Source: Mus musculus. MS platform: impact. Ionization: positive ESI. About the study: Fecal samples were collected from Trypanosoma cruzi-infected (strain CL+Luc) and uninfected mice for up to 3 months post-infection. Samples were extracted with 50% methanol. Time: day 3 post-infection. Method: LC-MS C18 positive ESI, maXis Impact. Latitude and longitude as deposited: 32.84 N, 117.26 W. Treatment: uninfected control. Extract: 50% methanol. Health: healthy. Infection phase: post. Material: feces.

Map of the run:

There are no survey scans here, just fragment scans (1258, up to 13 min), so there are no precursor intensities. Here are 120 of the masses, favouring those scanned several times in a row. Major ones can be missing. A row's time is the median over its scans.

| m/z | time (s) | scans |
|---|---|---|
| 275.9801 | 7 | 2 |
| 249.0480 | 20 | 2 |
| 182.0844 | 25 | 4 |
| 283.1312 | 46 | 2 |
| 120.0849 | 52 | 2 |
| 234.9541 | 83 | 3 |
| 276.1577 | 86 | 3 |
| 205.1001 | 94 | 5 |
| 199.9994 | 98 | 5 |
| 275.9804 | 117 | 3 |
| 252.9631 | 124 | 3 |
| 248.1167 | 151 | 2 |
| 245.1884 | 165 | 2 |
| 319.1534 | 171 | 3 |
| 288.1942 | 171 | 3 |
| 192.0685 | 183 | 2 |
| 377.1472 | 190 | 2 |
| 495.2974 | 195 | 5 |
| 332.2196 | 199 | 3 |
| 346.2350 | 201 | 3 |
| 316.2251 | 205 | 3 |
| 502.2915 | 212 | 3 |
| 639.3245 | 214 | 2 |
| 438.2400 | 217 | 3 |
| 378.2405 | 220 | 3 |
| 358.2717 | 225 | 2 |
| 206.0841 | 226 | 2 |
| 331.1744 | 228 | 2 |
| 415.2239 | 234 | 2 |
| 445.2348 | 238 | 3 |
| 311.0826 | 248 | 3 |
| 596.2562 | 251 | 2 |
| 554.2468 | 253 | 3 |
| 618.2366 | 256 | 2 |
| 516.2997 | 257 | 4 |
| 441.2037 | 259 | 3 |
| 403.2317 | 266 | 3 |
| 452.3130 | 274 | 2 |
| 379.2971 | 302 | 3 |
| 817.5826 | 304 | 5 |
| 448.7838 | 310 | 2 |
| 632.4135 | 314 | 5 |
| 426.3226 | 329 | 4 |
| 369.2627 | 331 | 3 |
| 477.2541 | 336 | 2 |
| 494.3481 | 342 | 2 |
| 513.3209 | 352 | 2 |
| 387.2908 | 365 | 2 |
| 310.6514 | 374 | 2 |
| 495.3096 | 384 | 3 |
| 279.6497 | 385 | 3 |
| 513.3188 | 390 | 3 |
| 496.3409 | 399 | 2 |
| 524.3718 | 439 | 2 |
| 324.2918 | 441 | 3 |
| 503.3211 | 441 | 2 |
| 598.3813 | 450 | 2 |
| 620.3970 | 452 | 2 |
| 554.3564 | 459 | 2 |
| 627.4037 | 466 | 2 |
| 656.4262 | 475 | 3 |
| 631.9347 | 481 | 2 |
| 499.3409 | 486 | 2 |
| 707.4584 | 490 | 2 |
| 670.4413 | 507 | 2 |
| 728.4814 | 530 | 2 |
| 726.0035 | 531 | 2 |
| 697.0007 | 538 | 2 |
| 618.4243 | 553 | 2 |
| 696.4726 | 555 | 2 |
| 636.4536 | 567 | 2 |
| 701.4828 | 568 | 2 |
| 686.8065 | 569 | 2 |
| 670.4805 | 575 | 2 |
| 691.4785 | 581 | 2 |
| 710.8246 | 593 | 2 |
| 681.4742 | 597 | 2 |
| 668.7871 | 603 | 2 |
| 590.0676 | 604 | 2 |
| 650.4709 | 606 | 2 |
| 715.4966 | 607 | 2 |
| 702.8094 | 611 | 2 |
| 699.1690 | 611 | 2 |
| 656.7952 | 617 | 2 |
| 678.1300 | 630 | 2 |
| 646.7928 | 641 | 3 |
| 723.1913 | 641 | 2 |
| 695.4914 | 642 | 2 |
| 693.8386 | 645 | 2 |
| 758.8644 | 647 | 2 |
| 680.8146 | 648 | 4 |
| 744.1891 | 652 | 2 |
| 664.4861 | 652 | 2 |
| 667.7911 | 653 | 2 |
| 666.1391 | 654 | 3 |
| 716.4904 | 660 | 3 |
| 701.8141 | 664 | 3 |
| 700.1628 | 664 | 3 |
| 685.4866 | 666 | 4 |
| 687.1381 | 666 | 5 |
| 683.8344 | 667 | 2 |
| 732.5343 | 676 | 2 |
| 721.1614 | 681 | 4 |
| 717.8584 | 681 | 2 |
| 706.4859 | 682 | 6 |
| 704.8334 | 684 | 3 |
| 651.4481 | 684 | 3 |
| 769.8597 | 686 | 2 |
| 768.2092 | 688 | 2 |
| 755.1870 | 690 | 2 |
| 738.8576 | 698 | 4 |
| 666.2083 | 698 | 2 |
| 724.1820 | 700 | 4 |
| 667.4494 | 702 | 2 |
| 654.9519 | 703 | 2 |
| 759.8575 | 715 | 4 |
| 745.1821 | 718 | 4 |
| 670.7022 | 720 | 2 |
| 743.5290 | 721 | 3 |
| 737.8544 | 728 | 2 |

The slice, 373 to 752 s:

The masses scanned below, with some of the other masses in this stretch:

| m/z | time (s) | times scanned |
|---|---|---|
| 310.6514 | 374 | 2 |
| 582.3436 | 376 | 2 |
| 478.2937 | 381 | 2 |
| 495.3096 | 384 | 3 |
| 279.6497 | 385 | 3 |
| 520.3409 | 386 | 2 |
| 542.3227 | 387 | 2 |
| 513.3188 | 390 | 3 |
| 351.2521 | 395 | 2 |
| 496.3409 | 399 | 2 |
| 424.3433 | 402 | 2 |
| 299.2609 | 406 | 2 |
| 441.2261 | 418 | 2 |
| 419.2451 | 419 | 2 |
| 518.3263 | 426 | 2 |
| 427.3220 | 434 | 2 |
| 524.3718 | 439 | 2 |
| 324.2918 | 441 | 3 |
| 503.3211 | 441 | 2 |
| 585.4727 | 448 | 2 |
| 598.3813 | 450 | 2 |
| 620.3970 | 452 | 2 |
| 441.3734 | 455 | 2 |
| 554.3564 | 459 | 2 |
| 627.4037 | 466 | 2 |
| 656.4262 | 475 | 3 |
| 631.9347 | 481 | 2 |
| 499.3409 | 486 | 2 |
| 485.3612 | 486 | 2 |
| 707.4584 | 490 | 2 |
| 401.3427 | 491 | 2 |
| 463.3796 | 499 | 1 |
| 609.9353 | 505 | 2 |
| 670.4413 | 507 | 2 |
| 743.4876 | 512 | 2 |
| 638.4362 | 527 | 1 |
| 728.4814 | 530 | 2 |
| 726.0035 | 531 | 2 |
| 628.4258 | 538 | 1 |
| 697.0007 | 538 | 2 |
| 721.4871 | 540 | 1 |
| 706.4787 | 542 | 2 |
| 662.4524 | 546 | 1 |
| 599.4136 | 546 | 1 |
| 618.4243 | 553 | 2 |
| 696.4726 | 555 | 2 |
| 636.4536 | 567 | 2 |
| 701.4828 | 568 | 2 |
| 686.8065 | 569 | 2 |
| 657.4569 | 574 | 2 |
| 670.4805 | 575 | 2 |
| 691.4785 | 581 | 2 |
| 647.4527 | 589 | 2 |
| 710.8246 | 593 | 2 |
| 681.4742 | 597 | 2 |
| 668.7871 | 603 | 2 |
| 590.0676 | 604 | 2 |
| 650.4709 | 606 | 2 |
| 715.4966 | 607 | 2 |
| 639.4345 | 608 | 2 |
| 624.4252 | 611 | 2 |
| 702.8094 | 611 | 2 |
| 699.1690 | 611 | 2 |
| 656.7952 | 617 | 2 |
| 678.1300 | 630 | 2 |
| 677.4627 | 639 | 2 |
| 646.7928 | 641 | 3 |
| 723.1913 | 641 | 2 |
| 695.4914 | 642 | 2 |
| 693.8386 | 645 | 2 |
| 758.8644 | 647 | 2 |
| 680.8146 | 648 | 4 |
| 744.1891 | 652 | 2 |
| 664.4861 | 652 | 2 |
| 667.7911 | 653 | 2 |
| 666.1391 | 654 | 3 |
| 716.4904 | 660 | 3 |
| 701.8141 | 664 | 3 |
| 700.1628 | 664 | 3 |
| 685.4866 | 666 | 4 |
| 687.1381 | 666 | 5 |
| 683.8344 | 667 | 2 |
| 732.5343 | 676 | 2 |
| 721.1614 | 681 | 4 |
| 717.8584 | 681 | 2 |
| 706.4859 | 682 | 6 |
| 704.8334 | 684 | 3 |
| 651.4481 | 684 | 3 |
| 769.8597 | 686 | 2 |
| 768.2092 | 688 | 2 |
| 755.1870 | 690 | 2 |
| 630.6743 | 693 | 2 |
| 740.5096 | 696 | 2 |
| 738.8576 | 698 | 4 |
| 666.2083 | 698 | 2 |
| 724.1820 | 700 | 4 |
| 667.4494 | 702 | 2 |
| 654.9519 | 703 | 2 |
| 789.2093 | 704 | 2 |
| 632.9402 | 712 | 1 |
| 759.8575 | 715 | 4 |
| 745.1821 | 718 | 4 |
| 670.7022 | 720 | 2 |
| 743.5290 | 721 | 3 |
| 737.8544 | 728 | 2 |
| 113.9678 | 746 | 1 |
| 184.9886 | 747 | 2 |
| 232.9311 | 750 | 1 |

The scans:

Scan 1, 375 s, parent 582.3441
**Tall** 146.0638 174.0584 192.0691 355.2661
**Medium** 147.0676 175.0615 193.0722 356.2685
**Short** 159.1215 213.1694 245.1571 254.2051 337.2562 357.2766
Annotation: Composition C34H48NO7+; not identified further. This scan alone may not settle the call. Much of the strong signal is not assigned to this ion.

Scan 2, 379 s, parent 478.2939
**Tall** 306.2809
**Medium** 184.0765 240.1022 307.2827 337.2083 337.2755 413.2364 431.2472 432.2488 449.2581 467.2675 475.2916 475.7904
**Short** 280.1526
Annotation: Ion formula probably C23H45NO7P+. Confidence 0.80. Likely class: Glycerophospholipids.
Annotated peaks:
- 240.1022: C8H19NO5P+
- 306.2809: C20H36NO+
- 337.2755: C21H37O3+
- 413.2364: C21H36NO5P+•
- 431.2472: C21H38NO6P+•

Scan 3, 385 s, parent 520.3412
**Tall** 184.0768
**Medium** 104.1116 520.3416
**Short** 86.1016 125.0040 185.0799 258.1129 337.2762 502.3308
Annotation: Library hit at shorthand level: LPC 18:2 | C26H50NO7P | [M+H]+. The chain is known only by its carbons and double bonds. Compound class: lysophosphatidylcholine.
Annotated peaks:
- 184.0768: C12H10NO+
- 520.3416: C26H51NO7P+ precursor

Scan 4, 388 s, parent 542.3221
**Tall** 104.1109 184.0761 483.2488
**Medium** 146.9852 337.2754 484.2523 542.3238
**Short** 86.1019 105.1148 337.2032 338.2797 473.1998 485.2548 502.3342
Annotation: Comes out with scan 3, and together they fit one molecule, C26H50NO7P, as [M+H]+ there and [M+Na]+ here. The ion is then C26H50NNaO7P+.

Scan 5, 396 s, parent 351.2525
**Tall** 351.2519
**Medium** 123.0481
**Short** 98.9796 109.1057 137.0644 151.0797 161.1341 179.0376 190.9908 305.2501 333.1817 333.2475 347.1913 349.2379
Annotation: Composition C19H36NaO4+; not identified further. Another ion of the same compound would help confirm this.

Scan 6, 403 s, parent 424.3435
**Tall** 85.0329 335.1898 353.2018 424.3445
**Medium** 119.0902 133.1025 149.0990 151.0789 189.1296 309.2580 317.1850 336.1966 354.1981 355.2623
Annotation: Ion formula probably C25H46NO4+. Much of the strong signal is not assigned to this ion.

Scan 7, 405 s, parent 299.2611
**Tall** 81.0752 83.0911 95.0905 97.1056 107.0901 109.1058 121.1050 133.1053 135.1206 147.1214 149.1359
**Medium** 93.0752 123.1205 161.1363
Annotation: Ion formula probably C18H35O3+. This scan alone may not settle the call. Much of the strong signal is not assigned to this ion.

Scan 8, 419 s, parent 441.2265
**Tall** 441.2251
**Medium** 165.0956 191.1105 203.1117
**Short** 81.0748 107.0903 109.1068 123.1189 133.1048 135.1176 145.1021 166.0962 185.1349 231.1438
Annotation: Formula: undetermined. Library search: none.

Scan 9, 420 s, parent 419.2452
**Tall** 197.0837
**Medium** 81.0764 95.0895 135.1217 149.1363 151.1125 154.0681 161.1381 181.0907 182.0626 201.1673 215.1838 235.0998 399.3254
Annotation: Ion formula probably C24H35O6+. This scan alone may not settle the call. Much of the strong signal is not assigned to this ion.

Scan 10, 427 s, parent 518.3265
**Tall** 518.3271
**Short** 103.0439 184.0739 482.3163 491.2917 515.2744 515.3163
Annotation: Ion formula probably C26H49NO7P+. This scan alone may not settle the call.

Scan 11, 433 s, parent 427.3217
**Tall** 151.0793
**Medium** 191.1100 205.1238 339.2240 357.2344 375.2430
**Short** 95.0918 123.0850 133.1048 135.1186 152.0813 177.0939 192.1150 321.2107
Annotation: Ion formula probably C28H43O3+. Much of the strong signal is not assigned to this ion.

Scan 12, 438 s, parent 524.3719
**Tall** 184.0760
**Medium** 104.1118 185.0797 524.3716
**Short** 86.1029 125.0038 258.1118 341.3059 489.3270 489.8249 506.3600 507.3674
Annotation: Composition C26H55NO7P+; not identified further. Confidence 0.98. Likely class: Glycerophospholipids. This scan alone may not settle the call.
Annotated peaks:
- 184.0760: C5H15NO4P+
- 258.1118: C8H21NO6P+
- 524.3716: C26H55NO7P+ precursor

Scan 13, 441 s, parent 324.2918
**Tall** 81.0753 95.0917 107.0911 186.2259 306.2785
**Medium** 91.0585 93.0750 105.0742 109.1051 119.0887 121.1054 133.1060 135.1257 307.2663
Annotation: Composition C20H38NO2+; not identified further. Much of the strong signal is not assigned to this ion.

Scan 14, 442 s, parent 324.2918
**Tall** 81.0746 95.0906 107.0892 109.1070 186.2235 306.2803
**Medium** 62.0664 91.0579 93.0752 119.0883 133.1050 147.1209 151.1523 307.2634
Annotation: Probably NAE 18:2, C20H37NO2, as [M+H]+. Much of the strong signal is not assigned to this ion.

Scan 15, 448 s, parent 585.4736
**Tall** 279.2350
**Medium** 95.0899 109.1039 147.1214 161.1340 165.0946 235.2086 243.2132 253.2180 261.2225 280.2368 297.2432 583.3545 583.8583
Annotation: Ion formula probably C34H65O7+.
Annotated peaks:
- 161.1340: C12H17+
- 235.2086: C16H27O+
- 243.2132: C18H27+
- 253.2180: C16H29O2+
- 261.2225: C18H29O+
- 279.2350: C18H31O2+

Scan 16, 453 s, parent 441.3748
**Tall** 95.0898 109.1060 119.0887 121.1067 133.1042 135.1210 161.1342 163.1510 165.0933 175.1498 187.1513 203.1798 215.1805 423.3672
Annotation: Composition C30H49O2+; not identified further.

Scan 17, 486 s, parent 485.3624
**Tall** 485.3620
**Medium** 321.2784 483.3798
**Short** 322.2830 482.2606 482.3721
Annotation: Ion formula probably C29H50NaO4+. Another ion of the same compound would help confirm this.

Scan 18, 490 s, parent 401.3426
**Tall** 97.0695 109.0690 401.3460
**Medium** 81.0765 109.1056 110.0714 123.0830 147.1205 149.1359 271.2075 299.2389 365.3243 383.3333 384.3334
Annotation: C27H45O2+; most likely C27H44O2 as [M+H]+. No structure assigned. Much of the strong signal is not assigned to this ion.

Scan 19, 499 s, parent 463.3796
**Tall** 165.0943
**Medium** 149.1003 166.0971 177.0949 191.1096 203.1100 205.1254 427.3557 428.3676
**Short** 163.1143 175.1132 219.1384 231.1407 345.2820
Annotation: Composition C29H51O4+; not identified further. Another ion of the same compound would help confirm this. Much of the strong signal is not assigned to this ion.

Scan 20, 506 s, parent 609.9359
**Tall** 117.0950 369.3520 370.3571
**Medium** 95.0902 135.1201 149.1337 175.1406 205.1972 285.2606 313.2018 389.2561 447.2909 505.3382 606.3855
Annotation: Formula: undetermined. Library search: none.

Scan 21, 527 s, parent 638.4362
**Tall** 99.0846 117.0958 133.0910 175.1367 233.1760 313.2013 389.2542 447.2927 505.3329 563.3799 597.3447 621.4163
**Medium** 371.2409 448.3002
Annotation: Losses from the precursor: NH3 to 621.4163. Formula: undetermined. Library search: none.

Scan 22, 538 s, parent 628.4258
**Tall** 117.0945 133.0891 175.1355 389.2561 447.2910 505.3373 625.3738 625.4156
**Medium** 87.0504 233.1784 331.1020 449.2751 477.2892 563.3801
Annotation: Likely siloxane background ion. This scan alone may not settle the call. Confidence 0.93.

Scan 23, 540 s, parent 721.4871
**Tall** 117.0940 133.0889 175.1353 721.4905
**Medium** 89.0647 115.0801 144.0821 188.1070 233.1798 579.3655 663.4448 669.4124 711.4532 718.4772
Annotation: Ion formula probably C39H70NaO10+. The call may need more than this one scan. Much of the strong signal is not assigned to this ion.

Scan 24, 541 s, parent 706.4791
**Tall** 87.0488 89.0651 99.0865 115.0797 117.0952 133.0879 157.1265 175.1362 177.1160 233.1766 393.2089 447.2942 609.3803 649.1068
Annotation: Ion formula probably C36H68NO12+. The call may need more than this one scan.

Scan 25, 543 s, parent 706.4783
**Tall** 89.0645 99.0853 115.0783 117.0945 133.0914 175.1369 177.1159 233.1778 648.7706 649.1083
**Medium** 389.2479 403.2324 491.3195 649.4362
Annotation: Ion formula probably C36H68NO12+. The call may need more than this one scan.

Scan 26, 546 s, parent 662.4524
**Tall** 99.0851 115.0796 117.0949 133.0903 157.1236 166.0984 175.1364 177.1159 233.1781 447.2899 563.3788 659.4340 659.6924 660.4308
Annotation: Ion formula probably C34H64NO11+. The call may need more than this one scan.

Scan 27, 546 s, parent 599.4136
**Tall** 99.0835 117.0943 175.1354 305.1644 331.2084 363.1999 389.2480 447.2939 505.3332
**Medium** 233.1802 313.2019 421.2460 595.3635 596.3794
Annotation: Formula: undetermined. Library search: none.

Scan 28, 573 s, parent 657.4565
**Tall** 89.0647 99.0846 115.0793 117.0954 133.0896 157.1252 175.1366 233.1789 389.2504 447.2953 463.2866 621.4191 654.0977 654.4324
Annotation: Ion formula probably C34H66NaO10+. The call may need more than this one scan. Much of the strong signal is not assigned to this ion.

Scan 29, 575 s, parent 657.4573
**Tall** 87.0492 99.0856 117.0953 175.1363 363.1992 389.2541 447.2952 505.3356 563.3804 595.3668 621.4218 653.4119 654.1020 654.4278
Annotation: Ion formula probably C34H66NaO10+. The call may need more than this one scan. Much of the strong signal is not assigned to this ion.

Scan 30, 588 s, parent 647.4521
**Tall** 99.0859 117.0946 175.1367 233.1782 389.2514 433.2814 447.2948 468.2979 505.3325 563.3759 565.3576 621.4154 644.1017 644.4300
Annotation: Ion formula probably C36H64NaO8+. The call may need more than this one scan. Much of the strong signal is not assigned to this ion.

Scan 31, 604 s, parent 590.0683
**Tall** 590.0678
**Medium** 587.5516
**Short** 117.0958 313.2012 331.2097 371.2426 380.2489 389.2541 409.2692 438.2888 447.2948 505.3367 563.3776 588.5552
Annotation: Likely inorganic or metal-containing ion. This scan alone may not settle the call. Confidence 0.78.

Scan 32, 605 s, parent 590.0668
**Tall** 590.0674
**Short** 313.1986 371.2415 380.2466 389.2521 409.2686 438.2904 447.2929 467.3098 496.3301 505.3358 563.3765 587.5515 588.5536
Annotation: Likely inorganic or metal-containing ion. This scan alone may not settle the call. Confidence 0.78.

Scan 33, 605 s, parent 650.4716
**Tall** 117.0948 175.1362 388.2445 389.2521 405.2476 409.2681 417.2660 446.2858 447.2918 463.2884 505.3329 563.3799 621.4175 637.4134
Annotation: Formula: undetermined. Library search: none.

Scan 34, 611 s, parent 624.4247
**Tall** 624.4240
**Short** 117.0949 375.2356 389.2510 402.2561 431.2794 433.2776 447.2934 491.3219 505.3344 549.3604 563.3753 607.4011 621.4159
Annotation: Losses from the precursor: NH3 to 607.4011. Ranked ion formulas (unconfirmed): C31H63NO9P+, score 0.51. Under C31H63NO9P+: fragments: 607.4011 C31H60O9P+, 563.3753 C29H56O8P+, 549.3604 C28H54O8P+, 505.3344 C26H50O7P+, 447.2934 C23H44O6P+, 433.2776 C22H42O6P+, 431.2794 C19H44O8P+, 375.2356 C19H36O5P+. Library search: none.

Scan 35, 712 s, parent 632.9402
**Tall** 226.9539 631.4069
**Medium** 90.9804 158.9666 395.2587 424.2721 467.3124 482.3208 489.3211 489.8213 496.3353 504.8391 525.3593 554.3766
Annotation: Likely inorganic or metal-containing ion. This scan alone may not settle the call. Confidence 0.67.

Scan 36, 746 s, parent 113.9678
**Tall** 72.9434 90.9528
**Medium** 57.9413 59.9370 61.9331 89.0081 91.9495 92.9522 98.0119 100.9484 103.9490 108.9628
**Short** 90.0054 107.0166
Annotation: Likely inorganic or metal-containing ion. Confidence 0.80.

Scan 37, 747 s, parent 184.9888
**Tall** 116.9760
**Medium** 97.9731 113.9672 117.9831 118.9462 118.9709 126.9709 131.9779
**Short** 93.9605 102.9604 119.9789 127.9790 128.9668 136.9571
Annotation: Likely inorganic or metal-containing ion. Confidence 0.80.

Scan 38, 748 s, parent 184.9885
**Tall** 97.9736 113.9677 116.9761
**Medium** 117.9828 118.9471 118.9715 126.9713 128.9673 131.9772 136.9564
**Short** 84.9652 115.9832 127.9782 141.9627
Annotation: Likely inorganic or metal-containing ion. Confidence 0.80.

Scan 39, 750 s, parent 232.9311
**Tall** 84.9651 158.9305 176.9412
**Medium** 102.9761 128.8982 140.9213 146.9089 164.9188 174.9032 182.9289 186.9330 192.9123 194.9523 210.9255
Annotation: Likely inorganic or metal-containing ion. Confidence 0.80.

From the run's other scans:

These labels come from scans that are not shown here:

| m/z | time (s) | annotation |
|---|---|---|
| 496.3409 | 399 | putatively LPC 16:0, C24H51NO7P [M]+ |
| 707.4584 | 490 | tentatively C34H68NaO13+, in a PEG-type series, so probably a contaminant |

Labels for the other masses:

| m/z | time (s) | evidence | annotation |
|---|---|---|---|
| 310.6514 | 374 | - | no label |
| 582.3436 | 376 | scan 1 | probably C34H48NO7+ (the spectrum may be mixed) |
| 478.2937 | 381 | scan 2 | tentatively C23H45NO7P+ |
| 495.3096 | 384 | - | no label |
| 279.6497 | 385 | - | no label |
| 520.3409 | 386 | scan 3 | putatively LPC 18:2, C26H50NO7P [M+H]+ |
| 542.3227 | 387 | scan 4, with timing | probably [M+Na]+ of the molecule that gives 520.3409 (putatively LPC 18:2) |
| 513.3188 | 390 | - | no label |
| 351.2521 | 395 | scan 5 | probably C19H36NaO4+ |
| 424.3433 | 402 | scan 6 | tentatively C25H46NO4+ (the spectrum may be mixed) |
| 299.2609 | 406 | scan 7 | tentatively C18H35O3+ (the spectrum may be mixed) |
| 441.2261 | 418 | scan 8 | no label |
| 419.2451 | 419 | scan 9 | tentatively C24H35O6+ (the spectrum may be mixed) |
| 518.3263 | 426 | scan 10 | tentatively C26H49NO7P+ |
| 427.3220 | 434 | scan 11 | tentatively C28H43O3+ (the spectrum may be mixed) |
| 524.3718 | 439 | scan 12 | probably C26H55NO7P+ |
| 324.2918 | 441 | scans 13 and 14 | likely NAE 18:2, C20H37NO2 [M+H]+ (the spectrum may be mixed) |
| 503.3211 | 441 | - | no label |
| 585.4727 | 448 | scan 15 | tentatively C34H65O7+ |
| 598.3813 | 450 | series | likely a PEG-type polymer or detergent, in a series 44.026 Da apart in neutral mass |
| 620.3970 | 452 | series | likely a PEG-type polymer or detergent, in a series 44.026 Da apart in neutral mass |
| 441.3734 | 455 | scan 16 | probably C30H49O2+ |
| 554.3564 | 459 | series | likely a PEG-type polymer or detergent, in a series 44.026 Da apart in neutral mass |
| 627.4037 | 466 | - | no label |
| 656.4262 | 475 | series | likely a PEG-type polymer or detergent, in a series 44.026 Da apart in neutral mass |
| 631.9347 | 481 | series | likely a PEG-type polymer or detergent, in a series 44.026 Da apart in neutral mass |
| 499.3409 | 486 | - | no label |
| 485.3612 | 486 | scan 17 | tentatively C29H50NaO4+ |
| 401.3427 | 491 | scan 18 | probably C27H44O2 [M+H]+ (the spectrum may be mixed) |
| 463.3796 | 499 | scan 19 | probably C29H51O4+ (the spectrum may be mixed) |
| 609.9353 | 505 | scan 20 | no label |
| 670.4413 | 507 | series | likely a PEG-type polymer or detergent, in a series 44.026 Da apart in neutral mass |
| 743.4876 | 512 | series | likely a PEG-type polymer or detergent, in a series 44.026 Da apart in neutral mass |
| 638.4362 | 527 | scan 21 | no label |
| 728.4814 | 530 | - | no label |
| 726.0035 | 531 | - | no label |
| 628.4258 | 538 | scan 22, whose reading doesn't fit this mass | no label |
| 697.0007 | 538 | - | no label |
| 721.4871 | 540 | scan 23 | tentatively C39H70NaO10+ (the spectrum may be mixed) |
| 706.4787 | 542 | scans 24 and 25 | tentatively C36H68NO12+ |
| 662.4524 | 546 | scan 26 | tentatively C34H64NO11+ |
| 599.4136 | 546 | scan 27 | no label |
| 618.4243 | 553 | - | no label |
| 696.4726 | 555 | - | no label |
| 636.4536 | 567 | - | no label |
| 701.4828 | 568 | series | likely a PEG-type polymer or detergent, in a series 44.026 Da apart in neutral mass |
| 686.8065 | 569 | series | likely a PEG-type polymer or detergent, in a series 44.026 Da apart in neutral mass |
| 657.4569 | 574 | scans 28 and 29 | tentatively C34H66NaO10+ (the spectrum may be mixed), in a PEG-type series, so probably a contaminant |
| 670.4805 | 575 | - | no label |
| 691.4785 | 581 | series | likely a PEG-type polymer or detergent, in a series 44.026 Da apart in neutral mass |
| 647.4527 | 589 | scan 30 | tentatively C36H64NaO8+ (the spectrum may be mixed), in a PEG-type series, so probably a contaminant |
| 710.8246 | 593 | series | likely a PEG-type polymer or detergent, in a series 44.026 Da apart in neutral mass |
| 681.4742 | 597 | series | likely a PEG-type polymer or detergent, in a series 44.026 Da apart in neutral mass |
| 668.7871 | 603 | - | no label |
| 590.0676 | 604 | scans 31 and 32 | probably an inorganic or metal-containing ion |
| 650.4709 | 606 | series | likely a PEG-type polymer or detergent, in a series 44.026 Da apart in neutral mass |
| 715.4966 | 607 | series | likely a PEG-type polymer or detergent, in a series 44.026 Da apart in neutral mass |
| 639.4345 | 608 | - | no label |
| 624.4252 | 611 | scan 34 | no label |
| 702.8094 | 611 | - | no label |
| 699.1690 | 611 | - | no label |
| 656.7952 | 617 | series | likely a PEG-type polymer or detergent, in a series 44.026 Da apart in neutral mass |
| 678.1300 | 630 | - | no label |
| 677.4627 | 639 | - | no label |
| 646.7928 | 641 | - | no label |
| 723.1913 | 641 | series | likely a PEG-type polymer or detergent, in a series 44.026 Da apart in neutral mass |
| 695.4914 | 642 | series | likely a PEG-type polymer or detergent, in a series 44.026 Da apart in neutral mass |
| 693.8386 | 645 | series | likely a PEG-type polymer or detergent, in a series 44.026 Da apart in neutral mass |
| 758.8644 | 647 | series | likely a PEG-type polymer or detergent, in a series 44.026 Da apart in neutral mass |
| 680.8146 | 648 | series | likely a PEG-type polymer or detergent, in a series 44.026 Da apart in neutral mass |
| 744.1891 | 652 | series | likely a PEG-type polymer or detergent, in a series 44.026 Da apart in neutral mass |
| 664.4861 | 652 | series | likely a PEG-type polymer or detergent, in a series 44.026 Da apart in neutral mass |
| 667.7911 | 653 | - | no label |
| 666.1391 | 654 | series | likely a PEG-type polymer or detergent, in a series 44.026 Da apart in neutral mass |
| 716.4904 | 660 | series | likely a PEG-type polymer or detergent, in a series 44.026 Da apart in neutral mass |
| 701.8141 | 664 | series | likely a PEG-type polymer or detergent, in a series 44.026 Da apart in neutral mass |
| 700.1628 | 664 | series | likely a PEG-type polymer or detergent, in a series 44.026 Da apart in neutral mass |
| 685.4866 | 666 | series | likely a PEG-type polymer or detergent, in a series 44.026 Da apart in neutral mass |
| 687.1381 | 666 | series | likely a PEG-type polymer or detergent, in a series 44.026 Da apart in neutral mass |
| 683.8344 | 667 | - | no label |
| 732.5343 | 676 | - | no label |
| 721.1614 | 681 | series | likely a PEG-type polymer or detergent, in a series 44.026 Da apart in neutral mass |
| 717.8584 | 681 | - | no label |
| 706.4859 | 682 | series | likely a PEG-type polymer or detergent, in a series 44.026 Da apart in neutral mass |
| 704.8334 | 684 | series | likely a PEG-type polymer or detergent, in a series 44.026 Da apart in neutral mass |
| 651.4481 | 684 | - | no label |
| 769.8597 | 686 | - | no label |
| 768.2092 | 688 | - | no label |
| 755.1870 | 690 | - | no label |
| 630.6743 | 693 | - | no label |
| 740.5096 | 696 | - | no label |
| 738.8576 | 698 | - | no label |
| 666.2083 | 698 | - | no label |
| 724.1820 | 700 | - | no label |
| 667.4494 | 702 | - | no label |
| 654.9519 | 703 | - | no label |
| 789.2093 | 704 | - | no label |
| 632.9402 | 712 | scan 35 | probably an inorganic or metal-containing ion |
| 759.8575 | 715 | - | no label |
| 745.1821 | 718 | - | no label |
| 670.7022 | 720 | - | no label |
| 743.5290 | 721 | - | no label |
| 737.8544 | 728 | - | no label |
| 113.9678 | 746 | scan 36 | probably an inorganic or metal-containing ion |
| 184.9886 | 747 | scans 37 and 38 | probably an inorganic or metal-containing ion |
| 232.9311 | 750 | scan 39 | probably an inorganic or metal-containing ion |

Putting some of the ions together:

- At 386 s, 2 masses probably come from one molecule, putatively LPC 18:2 (C26H50NO7P): 520.3409 [M+H]+ and 542.3227 [M+Na]+.